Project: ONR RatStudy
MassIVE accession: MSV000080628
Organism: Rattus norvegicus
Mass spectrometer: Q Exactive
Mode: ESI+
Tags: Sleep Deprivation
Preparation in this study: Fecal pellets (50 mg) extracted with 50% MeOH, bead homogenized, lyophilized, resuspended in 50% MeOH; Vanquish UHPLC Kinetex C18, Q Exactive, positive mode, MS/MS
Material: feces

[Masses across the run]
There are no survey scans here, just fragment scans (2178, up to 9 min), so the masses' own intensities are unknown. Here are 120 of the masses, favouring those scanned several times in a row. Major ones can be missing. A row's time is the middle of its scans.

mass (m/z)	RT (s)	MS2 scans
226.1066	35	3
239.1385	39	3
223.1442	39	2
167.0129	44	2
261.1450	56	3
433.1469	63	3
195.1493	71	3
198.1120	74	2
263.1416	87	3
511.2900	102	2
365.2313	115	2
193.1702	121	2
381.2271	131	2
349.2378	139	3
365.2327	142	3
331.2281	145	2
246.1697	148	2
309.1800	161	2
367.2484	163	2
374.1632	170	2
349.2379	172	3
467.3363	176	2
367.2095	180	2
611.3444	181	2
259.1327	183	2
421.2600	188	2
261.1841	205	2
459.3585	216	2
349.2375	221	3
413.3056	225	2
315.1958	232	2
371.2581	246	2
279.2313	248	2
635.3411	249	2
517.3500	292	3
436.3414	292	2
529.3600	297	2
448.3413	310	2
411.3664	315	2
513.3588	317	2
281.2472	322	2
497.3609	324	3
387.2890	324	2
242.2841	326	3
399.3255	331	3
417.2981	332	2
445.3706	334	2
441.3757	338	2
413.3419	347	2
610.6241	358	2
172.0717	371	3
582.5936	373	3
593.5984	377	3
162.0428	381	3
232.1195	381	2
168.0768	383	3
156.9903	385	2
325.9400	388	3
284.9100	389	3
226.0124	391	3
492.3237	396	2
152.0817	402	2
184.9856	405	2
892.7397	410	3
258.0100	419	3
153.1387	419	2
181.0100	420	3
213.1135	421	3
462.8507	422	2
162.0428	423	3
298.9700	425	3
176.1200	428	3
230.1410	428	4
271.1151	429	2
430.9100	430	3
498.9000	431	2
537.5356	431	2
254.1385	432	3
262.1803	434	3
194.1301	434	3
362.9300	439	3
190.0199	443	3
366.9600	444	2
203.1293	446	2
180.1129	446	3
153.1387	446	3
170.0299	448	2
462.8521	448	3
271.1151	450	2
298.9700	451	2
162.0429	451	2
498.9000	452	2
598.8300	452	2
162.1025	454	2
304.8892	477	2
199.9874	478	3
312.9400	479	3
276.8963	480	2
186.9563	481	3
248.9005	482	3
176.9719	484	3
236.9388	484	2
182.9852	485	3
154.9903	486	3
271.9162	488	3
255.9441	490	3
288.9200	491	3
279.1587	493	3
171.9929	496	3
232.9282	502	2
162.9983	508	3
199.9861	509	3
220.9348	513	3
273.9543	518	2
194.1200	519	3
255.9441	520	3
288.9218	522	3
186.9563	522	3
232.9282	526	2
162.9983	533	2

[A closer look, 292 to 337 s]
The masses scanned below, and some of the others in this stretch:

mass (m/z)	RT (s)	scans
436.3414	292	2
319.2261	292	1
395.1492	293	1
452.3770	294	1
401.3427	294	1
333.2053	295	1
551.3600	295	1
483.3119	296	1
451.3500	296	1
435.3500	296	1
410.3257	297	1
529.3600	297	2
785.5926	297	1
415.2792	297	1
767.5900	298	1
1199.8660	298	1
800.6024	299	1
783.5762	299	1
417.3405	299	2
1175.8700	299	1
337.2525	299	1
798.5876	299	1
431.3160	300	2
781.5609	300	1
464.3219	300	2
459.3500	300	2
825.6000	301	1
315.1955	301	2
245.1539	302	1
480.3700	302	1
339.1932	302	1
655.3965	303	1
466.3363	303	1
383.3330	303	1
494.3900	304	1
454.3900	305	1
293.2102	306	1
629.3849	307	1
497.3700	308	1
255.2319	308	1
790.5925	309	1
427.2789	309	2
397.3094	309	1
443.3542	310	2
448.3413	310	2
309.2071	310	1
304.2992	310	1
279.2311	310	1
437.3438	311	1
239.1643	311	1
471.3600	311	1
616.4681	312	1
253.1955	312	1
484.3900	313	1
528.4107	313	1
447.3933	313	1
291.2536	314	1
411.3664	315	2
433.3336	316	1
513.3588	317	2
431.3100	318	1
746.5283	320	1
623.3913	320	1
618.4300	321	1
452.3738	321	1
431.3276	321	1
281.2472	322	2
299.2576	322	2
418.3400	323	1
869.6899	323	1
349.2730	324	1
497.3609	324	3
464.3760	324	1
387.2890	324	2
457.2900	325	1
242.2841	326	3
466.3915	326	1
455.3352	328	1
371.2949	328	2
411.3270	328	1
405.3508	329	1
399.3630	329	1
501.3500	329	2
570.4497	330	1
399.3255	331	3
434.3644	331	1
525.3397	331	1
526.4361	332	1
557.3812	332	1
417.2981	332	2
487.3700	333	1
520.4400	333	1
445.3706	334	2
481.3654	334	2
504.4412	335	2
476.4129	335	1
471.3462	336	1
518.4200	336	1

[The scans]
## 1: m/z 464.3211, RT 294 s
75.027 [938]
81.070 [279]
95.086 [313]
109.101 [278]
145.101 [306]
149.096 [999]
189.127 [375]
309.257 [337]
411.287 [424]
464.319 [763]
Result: Ion C27H46NO3S+, likely [M+H]+ of C27H45NO3S; structure open.
Annotated peaks: 464.319: C27H46NO3S+ (precursor); 309.257: C23H33+; 189.127: C13H17O+; 149.096: C10H13O+; 145.101: C11H13+; 109.101: C8H13+; 95.086: C7H11+; 81.070: C6H9+; 75.027: C3H7S+
Possible structures for C27H45NO3S [M+H]+ (probability): 0.22 CSCCNC(=O)CCC(C)C1CCC2C3CCC4CC(O)CCC4(C)C3CC(=O)C12C (in silico); 0.78 something else

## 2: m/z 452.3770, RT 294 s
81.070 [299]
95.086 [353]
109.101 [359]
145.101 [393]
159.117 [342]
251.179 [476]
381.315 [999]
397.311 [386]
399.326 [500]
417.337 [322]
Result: Ion C27H50NO4+, likely [M+NH4]+ of C27H46O4; structure open.
Annotated peaks: 417.337: C27H45O3+; 399.326: C27H43O2+; 381.315: C27H41O+; 159.117: C12H15+; 145.101: C11H13+; 109.101: C8H13+; 95.086: C7H11+; 81.070: C6H9+
Possible structures for C27H46O4 [M+NH4]+ (probability): 0.12 3alpha,7alpha,12alpha-trihydroxy-5beta-cholestan-26-al, CC(C=O)CCCC(C)C1CCC2C3C(O)CC4CC(O)CCC4(C)C3CC(O)C12C; 0.04 5-Cholestene-3beta,7alpha,12alpha,25-tetrol, CC(CCCC(C)(C)O)C1CCC2C3C(O)C=C4CC(O)CCC4(C)C3CC(O)C12C; 0.03 CC(CCC(O)C(C)(C)O)C1CCC2C3C(O)CC4CC(=O)CCC4(C)C3CCC12C; 0.81 something else

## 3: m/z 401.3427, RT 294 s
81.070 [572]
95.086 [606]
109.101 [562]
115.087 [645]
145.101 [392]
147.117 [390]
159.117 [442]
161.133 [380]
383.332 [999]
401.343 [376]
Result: Precursor loses H2O to 383.332. Fragments with one fitting formula: 161.133 C12H17+, 159.117 C12H15+, 147.117 C11H15+, 145.101 C11H13+, 115.087 C5H11N2O+, 109.101 C8H13+, 95.086 C7H11+, 81.070 C6H9+. No confident formula. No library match.

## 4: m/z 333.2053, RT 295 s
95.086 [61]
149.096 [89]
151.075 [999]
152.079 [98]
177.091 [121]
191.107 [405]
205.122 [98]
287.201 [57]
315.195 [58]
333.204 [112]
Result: Ion formula C20H29O4+; adduct and structure open.
Annotated peaks: 333.204: C20H29O4+ (precursor); 315.195: C20H27O3+; 287.201: C19H27O2+; 205.122: C13H17O2+; 191.107: C12H15O2+; 177.091: C11H13O2+; 151.075: C9H11O2+; 149.096: C10H13O+; 95.086: C7H11+

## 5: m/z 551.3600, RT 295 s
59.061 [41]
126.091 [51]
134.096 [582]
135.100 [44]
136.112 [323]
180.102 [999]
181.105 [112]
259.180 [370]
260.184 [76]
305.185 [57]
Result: Fragments with one fitting formula: 136.112 C9H14N+, 134.096 C9H12N+. No confident formula. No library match.

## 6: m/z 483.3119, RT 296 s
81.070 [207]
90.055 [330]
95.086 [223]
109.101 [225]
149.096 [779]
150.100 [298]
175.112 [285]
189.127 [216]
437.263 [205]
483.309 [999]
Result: Fragments with one fitting formula: 109.101 C8H13+, 95.086 C7H11+, 90.055 C3H8NO2+, 81.070 C6H9+. No confident formula. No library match.

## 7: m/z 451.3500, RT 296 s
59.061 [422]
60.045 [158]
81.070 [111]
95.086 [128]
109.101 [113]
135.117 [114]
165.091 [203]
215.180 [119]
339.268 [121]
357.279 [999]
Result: Fragments with one fitting formula: 135.117 C10H15+, 109.101 C8H13+, 95.086 C7H11+, 81.070 C6H9+, 60.045 C2H6NO+, 59.061 C2H7N2+. Ranked ion formulas (unconfirmed): C26H47N2O4+, score 0.18. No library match.

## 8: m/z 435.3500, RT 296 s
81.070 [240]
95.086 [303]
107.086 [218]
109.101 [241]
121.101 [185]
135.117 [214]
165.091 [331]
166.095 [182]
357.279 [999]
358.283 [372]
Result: Appears at about the same time as scan 2, and the two masses fit one molecule, C27H46O4, as [M+NH4]+ there and [M+H]+ here. That would make the ion C27H47O4+.
Annotated peaks: 357.279: C24H37O2+; 165.091: C10H13O2+; 135.117: C10H15+; 109.101: C8H13+; 107.086: C8H11+; 95.086: C7H11+; 81.070: C6H9+

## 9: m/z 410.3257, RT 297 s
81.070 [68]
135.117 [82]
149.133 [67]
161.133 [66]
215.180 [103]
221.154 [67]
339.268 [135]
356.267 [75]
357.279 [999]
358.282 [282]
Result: C24H40O4, seen as [M+NH4]+. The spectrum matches Deoxycholic acid, CC(CCC(=O)O)C1CCC2C3CCC4CC(O)CCC4(C)C3CC(O)C12C (MSI level 2). Alternative with the same formula: ChenoDeoxyCholic acid (CC(CCC(=O)O)C1CCC2C3C(O)CC4CC(O)CCC4(C)C3CCC12C). Class: Lipids and lipid-like molecules / Steroids and steroid derivatives.
Annotated peaks: 357.279: C24H37O2+; 339.268: C24H35O+; 221.154: C14H21O2+; 215.180: C16H23+; 161.133: C12H17+; 149.133: C11H17+; 135.117: C10H15+; 81.070: C6H9+

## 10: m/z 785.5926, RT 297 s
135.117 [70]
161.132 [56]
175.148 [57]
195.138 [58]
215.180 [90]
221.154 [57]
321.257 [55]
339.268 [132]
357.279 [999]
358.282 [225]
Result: Elutes with scan 9, and the two masses fit one molecule, C24H40O4, as [M+NH4]+ there and [2M+H]+ here. The ion is then C48H81O8+.
Annotated peaks: 357.279: C24H37O2+; 339.268: C24H35O+; 321.257: C24H33+; 221.154: C14H21O2+; 215.180: C16H23+; 195.138: C12H19O2+; 175.148: C13H19+; 161.132: C12H17+; 135.117: C10H15+

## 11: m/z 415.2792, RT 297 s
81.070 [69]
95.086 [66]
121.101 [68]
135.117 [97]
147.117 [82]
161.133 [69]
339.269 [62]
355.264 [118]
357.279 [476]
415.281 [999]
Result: Appears at about the same time as scan 9, and together they fit one molecule, C24H40O4, as [M+NH4]+ there and [M+Na]+ here. The ion is then C24H40NaO4+.
Annotated peaks: 415.281: C24H40NaO4+ (precursor); 355.264: C24H35O2+; 339.269: C24H35O+; 161.133: C12H17+; 147.117: C11H15+; 135.117: C10H15+; 95.086: C7H11+; 81.070: C6H9+

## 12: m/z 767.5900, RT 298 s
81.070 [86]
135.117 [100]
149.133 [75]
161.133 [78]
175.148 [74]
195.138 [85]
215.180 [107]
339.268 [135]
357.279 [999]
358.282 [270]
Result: Fragments with one fitting formula: 161.133 C12H17+, 149.133 C11H17+, 135.117 C10H15+, 81.070 C6H9+. No confident formula. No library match.

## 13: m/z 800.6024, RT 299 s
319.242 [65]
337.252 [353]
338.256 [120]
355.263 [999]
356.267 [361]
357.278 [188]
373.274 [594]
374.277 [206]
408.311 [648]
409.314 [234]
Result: Tentative composition C48H82NO8+. This ion alone may not settle the call.
Annotated peaks: 408.311: C24H42NO4+; 373.274: C24H37O3+; 357.278: C24H37O2+; 355.263: C24H35O2+; 337.252: C24H33O+; 319.242: C24H31+

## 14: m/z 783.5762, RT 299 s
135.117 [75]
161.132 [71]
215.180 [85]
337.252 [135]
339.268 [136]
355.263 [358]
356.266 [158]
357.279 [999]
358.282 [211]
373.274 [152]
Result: [M+H]+ of C48H78O8; a weak lead is CC(CCC(=O)O)C1CCC2C3C(O)CC4CC(OC(=O)CCC(C)C5CCC6C7C(O)CC8CC(O)CCC8(C)C7CC(O)C56C)CCC4(C)C3CCC12C or something close to it.
Annotated peaks: 373.274: C24H37O3+; 357.279: C24H37O2+; 355.263: C24H35O2+; 339.268: C24H35O+; 337.252: C24H33O+; 215.180: C16H23+; 161.132: C12H17+; 135.117: C10H15+
Possible structures for C48H78O8 [M+H]+ (probability): 0.38 CC(CCC(=O)O)C1CCC2C3C(O)CC4CC(OC(=O)CCC(C)C5CCC6C7C(O)CC8CC(O)CCC8(C)C7CC(O)C56C)CCC4(C)C3CCC12C; 0.10 CC(CCC(=O)OC1CCC2(C)C(C1)CC(O)C1C2CC(O)C2(C)C(C(C)CCC(=O)O)CCC12)C1CCC2C3CCC4CC(O)CCC4(C)C3CC(O)C12C; 0.07 CC(CCC(=O)OC1CCC2(C)C(C1)CC(O)C1C2CC(O)C2(C)C(C(C)CCC(=O)O)CCC12)C1CCC2C3C(O)CC4CC(O)CCC4(C)C3CCC12C; 0.45 something else

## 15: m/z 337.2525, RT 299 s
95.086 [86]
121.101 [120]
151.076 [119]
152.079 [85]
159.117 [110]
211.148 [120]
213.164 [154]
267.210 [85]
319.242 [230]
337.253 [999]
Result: Tentative composition C24H33O+. Possibly formed in the source.
Annotated peaks: 337.253: C24H33O+ (precursor); 319.242: C24H31+; 267.210: C20H27+; 213.164: C16H21+; 211.148: C16H19+; 159.117: C12H15+; 95.086: C7H11+

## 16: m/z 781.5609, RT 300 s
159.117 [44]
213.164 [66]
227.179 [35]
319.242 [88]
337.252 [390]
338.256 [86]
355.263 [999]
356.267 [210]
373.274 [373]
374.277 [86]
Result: Ion formula C48H77O8+; adduct and structure open. This ion alone may not settle the call.
Annotated peaks: 373.274: C24H37O3+; 355.263: C24H35O2+; 337.252: C24H33O+; 319.242: C24H31+; 213.164: C16H21+; 159.117: C12H15+

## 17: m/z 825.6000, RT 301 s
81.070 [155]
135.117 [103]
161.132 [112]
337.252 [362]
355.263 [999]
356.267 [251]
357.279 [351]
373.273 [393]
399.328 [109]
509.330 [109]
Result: Fragments with one fitting formula: 161.132 C12H17+, 135.117 C10H15+, 81.070 C6H9+. No confident formula. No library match.

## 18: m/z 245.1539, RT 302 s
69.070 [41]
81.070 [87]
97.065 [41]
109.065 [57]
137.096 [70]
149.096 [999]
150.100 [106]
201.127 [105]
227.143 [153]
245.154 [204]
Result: Ion formula C16H21O2+; adduct and structure open. Likely class: Benzopyrans.
Annotated peaks: 245.154: C16H21O2+ (precursor); 227.143: C16H19O+; 201.127: C14H17O+; 149.096: C10H13O+; 137.096: C9H13O+; 109.065: C7H9O+; 97.065: C6H9O+; 81.070: C6H9+; 69.070: C5H9+

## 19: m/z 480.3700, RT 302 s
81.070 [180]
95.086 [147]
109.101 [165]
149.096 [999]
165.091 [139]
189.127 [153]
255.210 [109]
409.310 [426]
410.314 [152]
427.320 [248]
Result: Tentative composition C28H50NO5+. This scan alone may not settle the call.
Annotated peaks: 427.320: C28H43O3+; 409.310: C28H41O2+; 255.210: C19H27+; 189.127: C13H17O+; 165.091: C10H13O2+; 149.096: C10H13O+; 109.101: C8H13+; 95.086: C7H11+; 81.070: C6H9+

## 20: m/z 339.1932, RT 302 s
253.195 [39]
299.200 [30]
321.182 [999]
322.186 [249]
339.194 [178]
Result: Ion C20H28NaO3+, likely [M+Na]+ of C20H28O3; structure open.
Annotated peaks: 339.194: C20H28NaO3+ (precursor); 321.182: C20H26NaO2+
Possible structures for C20H28O3 [M+Na]+ (probability): 0.47 CC(C)(O)c1ccc2c(c1)CCC1C(C)(C(=O)O)CCCC21C; 0.10 CC(C)c1ccc2c(c1)C(O)CC1C(C)(C(=O)O)CCCC21C; 0.43 something else

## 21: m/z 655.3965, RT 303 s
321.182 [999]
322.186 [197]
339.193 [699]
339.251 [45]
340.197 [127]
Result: Elutes with scan 20, and the two masses fit one molecule, C20H28O3, as [M+Na]+ there and [2M+Na]+ here. The ion is then C40H56NaO6+.
Annotated peaks: 339.251: C18H36NaO4+; 321.182: C20H26NaO2+

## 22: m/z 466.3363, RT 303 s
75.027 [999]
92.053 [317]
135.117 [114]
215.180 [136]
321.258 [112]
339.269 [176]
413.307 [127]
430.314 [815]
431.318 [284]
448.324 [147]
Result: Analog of Met-HDCA (CSCCC(NC(=O)CCC(C)C1CCC2C3CC(O)C4CC(O)CCC4(C)C3CCC12C)C(=O)O); mass difference -58.0055, -C2H2O2. 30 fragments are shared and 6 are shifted. Likely C27H47NO3S, observed as [M+H]+. The link is tentative.
Annotated peaks: 448.324: C27H46NO2S+; 430.314: C27H44NOS+; 339.269: C24H35O+; 321.258: C24H33+; 215.180: C16H23+; 135.117: C10H15+; 92.053: C3H10NS+; 75.027: C3H7S+

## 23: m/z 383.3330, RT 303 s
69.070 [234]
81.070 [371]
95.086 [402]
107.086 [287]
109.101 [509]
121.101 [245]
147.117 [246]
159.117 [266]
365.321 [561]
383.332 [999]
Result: Ion formula C27H43O+; adduct and structure open. Likely class: Steroids and steroid derivatives.
Annotated peaks: 383.332: C27H43O+ (precursor); 365.321: C27H41+; 159.117: C12H15+; 147.117: C11H15+; 109.101: C8H13+; 107.086: C8H11+; 95.086: C7H11+; 81.070: C6H9+; 69.070: C5H9+

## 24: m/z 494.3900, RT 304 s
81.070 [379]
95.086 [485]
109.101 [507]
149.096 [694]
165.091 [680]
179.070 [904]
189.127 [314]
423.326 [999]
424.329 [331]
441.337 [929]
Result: Fragments with one fitting formula: 109.101 C8H13+, 95.086 C7H11+, 81.070 C6H9+. No confident formula. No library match.

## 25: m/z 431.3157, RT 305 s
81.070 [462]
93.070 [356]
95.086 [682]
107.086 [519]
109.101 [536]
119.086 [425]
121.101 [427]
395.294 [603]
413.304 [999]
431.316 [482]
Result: Ion formula C27H43O4+; adduct and structure open. Likely class: Steroids and steroid derivatives.
Annotated peaks: 431.316: C27H43O4+ (precursor); 413.304: C27H41O3+; 395.294: C27H39O2+; 119.086: C9H11+; 109.101: C8H13+; 107.086: C8H11+; 95.086: C7H11+; 93.070: C7H9+; 81.070: C6H9+

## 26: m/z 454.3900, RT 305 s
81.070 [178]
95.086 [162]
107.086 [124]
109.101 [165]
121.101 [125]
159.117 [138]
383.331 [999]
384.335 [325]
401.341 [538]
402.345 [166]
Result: 5beta-cholestane-3alpha,7alpha,12alpha,26-tetrol, CC(CO)CCCC(C)C1CCC2C3C(O)CC4CC(O)CCC4(C)C3CC(O)C12C or a close isomer (C27H48O4, [M+NH4]+). Likely class: Steroids and steroid derivatives.
Annotated peaks: 401.341: C27H45O2+; 383.331: C27H43O+; 159.117: C12H15+; 109.101: C8H13+; 107.086: C8H11+; 95.086: C7H11+; 81.070: C6H9+
Possible structures for C27H48O4 [M+NH4]+ (probability): 0.42 5beta-cholestane-3alpha,7alpha,12alpha,26-tetrol, CC(CO)CCCC(C)C1CCC2C3C(O)CC4CC(O)CCC4(C)C3CC(O)C12C; 0.05 5beta-Cholestane-3alpha,7alpha,12alpha,23-tetrol, CC(C)CC(O)CC(C)C1CCC2C3C(O)CC4CC(O)CCC4(C)C3CC(O)C12C; 0.04 Cholestane-3,7,12,25-tetrol, CC(CCCC(C)(C)O)C1CCC2C3C(O)CC4CC(O)CCC4(C)C3CC(O)C12C; 0.04 5alpha-Cholestane-3alpha,7alpha,16alpha,26-tetrol, CC(CO)CCCC(C)C1C(O)CC2C3C(O)CC4CC(O)CCC4(C)C3CCC21C; 0.03 5beta-cholestane-3alpha,7alpha,12alpha,24-tetrol, CC(C)C(O)CCC(C)C1CCC2C3C(O)CC4CC(O)CCC4(C)C3CC(O)C12C; 0.42 something else

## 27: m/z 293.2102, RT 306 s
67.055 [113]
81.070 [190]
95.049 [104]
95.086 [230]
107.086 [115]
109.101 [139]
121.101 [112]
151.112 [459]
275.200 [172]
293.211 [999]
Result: Ion formula C18H29O3+; adduct and structure open.
Annotated peaks: 293.211: C18H29O3+ (precursor); 275.200: C18H27O2+; 151.112: C10H15O+; 109.101: C8H13+; 107.086: C8H11+; 95.086: C7H11+; 95.049: C6H7O+; 81.070: C6H9+; 67.055: C5H7+

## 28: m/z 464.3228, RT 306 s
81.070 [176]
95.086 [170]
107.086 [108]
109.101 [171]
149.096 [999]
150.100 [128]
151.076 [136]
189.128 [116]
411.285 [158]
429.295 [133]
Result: Fragments with one fitting formula: 109.101 C8H13+, 107.086 C8H11+, 95.086 C7H11+, 81.070 C6H9+. Ranked ion formulas (unconfirmed): C23H46NO8+, score 0.32. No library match.

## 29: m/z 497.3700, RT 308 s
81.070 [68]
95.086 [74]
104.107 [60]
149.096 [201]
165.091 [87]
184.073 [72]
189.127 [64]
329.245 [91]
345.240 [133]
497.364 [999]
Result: Fragments with one fitting formula: 104.107 C5H14NO+, 95.086 C7H11+, 81.070 C6H9+. Ranked ion formulas (unconfirmed): C26H49N4O5+, score 0.15. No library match.

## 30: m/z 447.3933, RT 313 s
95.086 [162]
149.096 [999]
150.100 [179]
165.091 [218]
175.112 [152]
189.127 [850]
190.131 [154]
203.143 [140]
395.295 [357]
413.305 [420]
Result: Fragments with one fitting formula: 95.086 C7H11+. No confident formula. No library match.

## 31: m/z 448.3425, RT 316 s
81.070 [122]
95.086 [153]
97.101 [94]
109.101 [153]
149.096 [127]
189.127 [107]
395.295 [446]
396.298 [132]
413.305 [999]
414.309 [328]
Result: [M+NH4]+ of C27H42O4; a weak lead is CC(CCCC(C)C1CCC2C3C(O)CC4=CC(=O)CCC4(C)C3CCC12C)C(=O)O or something close to it. Likely class: Steroids and steroid derivatives.
Annotated peaks: 413.305: C27H41O3+; 395.295: C27H39O2+; 189.127: C13H17O+; 149.096: C10H13O+; 109.101: C8H13+; 97.101: C7H13+; 95.086: C7H11+; 81.070: C6H9+
Possible structures for C27H42O4 [M+NH4]+ (probability): 0.27 CC(CCCC(C)C1CCC2C3C(O)CC4=CC(=O)CCC4(C)C3CCC12C)C(=O)O; 0.73 something else

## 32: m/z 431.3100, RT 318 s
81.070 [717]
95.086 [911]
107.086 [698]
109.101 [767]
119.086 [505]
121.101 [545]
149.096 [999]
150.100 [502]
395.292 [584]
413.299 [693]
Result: Tentative composition C22H43N2O6+. The call may need more than this one scan.
Annotated peaks: 413.299: C22H41N2O5+; 395.292: C22H39N2O4+; 149.096: C10H13O+; 119.086: C9H11+; 109.101: C8H13+; 107.086: C8H11+; 95.086: C7H11+; 81.070: C6H9+

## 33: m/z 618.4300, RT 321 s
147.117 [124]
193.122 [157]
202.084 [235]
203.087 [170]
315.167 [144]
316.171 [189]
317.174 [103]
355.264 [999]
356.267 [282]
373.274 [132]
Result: Fragments with one fitting formula: 147.117 C11H15+. No confident formula. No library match.

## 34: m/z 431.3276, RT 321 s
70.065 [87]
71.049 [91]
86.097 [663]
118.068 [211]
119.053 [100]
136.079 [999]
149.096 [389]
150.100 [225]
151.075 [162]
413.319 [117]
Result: Precursor loses H2O to 413.319. Fragments with one fitting formula: 86.097 C5H12N+, 70.065 C4H8N+. No confident formula. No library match.

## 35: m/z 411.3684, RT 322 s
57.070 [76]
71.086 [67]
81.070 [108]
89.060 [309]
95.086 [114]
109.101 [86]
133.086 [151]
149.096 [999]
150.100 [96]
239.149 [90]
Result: Fragments with one fitting formula: 109.101 C8H13+, 95.086 C7H11+, 89.060 C4H9O2+, 81.070 C6H9+, 71.086 C5H11+, 57.070 C4H9+. No confident formula. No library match.

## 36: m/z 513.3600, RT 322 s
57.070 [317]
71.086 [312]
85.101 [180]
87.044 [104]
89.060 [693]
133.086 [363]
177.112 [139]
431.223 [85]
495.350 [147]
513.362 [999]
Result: Tentative composition C32H49O5+. This scan alone may not settle the call.
Annotated peaks: 513.362: C32H49O5+ (precursor); 495.350: C32H47O4+; 87.044: C4H7O2+; 85.101: C6H13+; 71.086: C5H11+; 57.070: C4H9+

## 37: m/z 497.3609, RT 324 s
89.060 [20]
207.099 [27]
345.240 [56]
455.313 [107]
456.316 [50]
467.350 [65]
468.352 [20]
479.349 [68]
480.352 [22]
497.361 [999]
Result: Tentative composition C30H50NaO4+. This scan alone may not settle the call.
Annotated peaks: 497.361: C30H50NaO4+ (precursor); 479.349: C30H48NaO3+; 467.350: C29H48NaO3+; 455.313: C27H44NaO4+; 345.240: C20H34NaO3+; 207.099: C10H16NaO3+
Possible structures for C30H50O4 [M+Na]+ (probability): 0.12 CC(C)=CCCC(C)=CC(O)CC(C)=CCCC1(C)C(CCCO)C(=C(C)C=O)CCC1(C)O; 0.06 Isoiridogermanal, CC(C)=CCCC(C)=CCC(O)C(C)=CCCC1(C)C(CCCO)C(=C(C)C=O)CCC1(C)O; 0.82 something else

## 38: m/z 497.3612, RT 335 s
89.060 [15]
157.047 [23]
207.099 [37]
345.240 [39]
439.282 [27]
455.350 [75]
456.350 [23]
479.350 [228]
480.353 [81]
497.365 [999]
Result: Precursor loses H2O to 479.350, C2H2O to 455.350. Fragments with one fitting formula: 89.060 C4H9O2+. Ranked ion formulas (unconfirmed): C27H49N2O6+, score 0.24. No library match.

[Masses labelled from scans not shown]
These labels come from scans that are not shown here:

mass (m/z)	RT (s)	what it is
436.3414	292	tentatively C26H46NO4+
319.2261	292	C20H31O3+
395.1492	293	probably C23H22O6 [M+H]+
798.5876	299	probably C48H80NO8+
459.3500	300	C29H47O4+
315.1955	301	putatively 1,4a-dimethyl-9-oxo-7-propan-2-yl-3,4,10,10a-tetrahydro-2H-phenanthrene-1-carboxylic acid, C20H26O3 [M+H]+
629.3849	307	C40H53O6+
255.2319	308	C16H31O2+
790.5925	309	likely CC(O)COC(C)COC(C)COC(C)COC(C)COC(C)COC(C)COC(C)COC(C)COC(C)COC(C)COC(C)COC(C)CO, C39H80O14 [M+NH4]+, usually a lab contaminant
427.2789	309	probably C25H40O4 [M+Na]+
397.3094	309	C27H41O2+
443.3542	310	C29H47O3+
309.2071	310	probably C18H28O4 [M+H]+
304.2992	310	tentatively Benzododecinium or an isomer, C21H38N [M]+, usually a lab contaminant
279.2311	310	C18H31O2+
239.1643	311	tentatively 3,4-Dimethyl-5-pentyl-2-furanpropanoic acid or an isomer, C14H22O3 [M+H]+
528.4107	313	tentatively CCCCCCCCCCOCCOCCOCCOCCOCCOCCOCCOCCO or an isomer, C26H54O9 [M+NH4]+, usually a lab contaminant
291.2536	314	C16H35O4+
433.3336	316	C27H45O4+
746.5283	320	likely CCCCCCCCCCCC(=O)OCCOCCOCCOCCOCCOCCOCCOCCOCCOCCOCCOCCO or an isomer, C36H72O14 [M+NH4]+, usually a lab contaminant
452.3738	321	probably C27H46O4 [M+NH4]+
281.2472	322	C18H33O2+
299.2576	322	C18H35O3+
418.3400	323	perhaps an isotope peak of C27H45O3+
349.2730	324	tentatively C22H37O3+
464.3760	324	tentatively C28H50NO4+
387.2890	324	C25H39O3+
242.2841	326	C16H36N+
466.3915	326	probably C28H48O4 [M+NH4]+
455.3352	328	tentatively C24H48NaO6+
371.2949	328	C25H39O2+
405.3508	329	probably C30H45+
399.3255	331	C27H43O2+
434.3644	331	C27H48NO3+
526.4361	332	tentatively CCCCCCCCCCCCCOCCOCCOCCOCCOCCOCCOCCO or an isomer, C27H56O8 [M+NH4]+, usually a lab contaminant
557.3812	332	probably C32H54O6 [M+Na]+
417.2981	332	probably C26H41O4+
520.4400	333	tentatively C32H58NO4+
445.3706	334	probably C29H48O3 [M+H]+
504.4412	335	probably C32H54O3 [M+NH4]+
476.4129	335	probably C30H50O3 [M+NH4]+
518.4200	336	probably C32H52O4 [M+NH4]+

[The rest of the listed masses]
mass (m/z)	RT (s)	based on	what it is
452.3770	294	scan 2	probably C27H46O4 [M+NH4]+
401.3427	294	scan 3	not assigned
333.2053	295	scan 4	C20H29O4+
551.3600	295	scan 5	not assigned
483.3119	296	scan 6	not assigned
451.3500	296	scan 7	not assigned
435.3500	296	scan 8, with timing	probably [M+H]+ of the molecule that gives 452.3770 (C27H46O4)
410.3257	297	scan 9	putatively Deoxycholic acid or an isomer, C24H40O4 [M+NH4]+
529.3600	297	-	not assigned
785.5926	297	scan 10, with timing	probably [2M+H]+ of the molecule that gives 410.3257 (putatively Deoxycholic acid or an isomer)
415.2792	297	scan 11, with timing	probably [M+Na]+ of the molecule that gives 410.3257 (putatively Deoxycholic acid or an isomer)
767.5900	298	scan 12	not assigned
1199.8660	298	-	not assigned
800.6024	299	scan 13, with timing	probably [M+NH4]+ of the molecule that gives 783.5762 (C48H78O8)
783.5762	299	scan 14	tentatively CC(CCC(=O)O)C1CCC2C3C(O)CC4CC(OC(=O)CCC(C)C5CCC6C7C(O)CC8CC(O)CCC8(C)C7CC(O)C56C)CCC4(C)C3CCC12C or an isomer, C48H78O8 [M+H]+
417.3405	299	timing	probably [M+H-H2O]+ of the molecule that gives 452.3770 (C27H46O4)
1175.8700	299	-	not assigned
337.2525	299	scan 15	tentatively C24H33O+
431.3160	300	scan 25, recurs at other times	C27H43O4+ (perhaps background, or a peak's tail)
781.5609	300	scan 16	probably C48H77O8+
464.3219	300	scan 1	probably C27H45NO3S [M+H]+
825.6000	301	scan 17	not assigned
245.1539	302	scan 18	C16H21O2+
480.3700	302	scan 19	tentatively C28H50NO5+
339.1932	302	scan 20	probably C20H28O3 [M+Na]+
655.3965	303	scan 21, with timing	probably [2M+Na]+ of the molecule that gives 339.1932 (C20H28O3)
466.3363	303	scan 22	probably C27H47NO3S [M+H]+
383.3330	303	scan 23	C27H43O+
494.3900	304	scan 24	not assigned
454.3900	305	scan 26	5beta-cholestane-3alpha,7alpha,12alpha,26-tetrol or an isomer, C27H48O4 [M+NH4]+
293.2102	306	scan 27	C18H29O3+
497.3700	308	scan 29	not assigned
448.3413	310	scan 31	tentatively CC(CCCC(C)C1CCC2C3C(O)CC4=CC(=O)CCC4(C)C3CCC12C)C(=O)O or an isomer, C27H42O4 [M+NH4]+
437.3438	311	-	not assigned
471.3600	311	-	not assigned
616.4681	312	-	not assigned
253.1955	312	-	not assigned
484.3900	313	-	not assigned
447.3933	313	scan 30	not assigned
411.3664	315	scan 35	not assigned
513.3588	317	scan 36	tentatively C32H49O5+
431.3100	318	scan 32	tentatively C22H43N2O6+
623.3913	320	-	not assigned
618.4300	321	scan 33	not assigned
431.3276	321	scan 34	not assigned
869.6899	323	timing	probably [2M+H]+ of the molecule that gives 452.3738 (C27H46O4)
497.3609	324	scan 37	tentatively C30H50NaO4+
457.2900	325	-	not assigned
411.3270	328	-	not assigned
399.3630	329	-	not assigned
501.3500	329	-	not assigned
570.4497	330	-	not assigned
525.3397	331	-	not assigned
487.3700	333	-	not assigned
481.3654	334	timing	probably [M+Na]+ of the molecule that gives 476.4129 (C30H50O3)
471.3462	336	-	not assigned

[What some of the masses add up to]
- At 294 s, 3 masses probably come from one molecule, C27H46O4: 452.3770 [M+NH4]+, 435.3500 [M+H]+ and 417.3405 [M+H-H2O]+.
- At 297 s, 3 masses probably come from one molecule, putatively Deoxycholic acid or an isomer (C24H40O4): 410.3257 [M+NH4]+, 415.2792 [M+Na]+ and 785.5926 [2M+H]+.
- At 299 s, 2 masses probably come from one molecule, tentatively CC(CCC(=O)O)C1CCC2C3C(O)CC4CC(OC(=O)CCC(C)C5CCC6C7C(O)CC8CC(O)CCC8(C)C7CC(O)C56C)CCC4(C)C3CCC12C or an isomer (C48H78O8): 783.5762 [M+H]+ and 800.6024 [M+NH4]+.
- At 302 s, 2 masses probably come from one molecule, C20H28O3: 339.1932 [M+Na]+ and 655.3965 [2M+Na]+.
- At 321 s, 2 masses probably come from one molecule, C27H46O4: 452.3738 [M+NH4]+ and 869.6899 [2M+H]+.
- At 335 s, 2 masses probably come from one molecule, C30H50O3: 476.4129 [M+NH4]+ and 481.3654 [M+Na]+.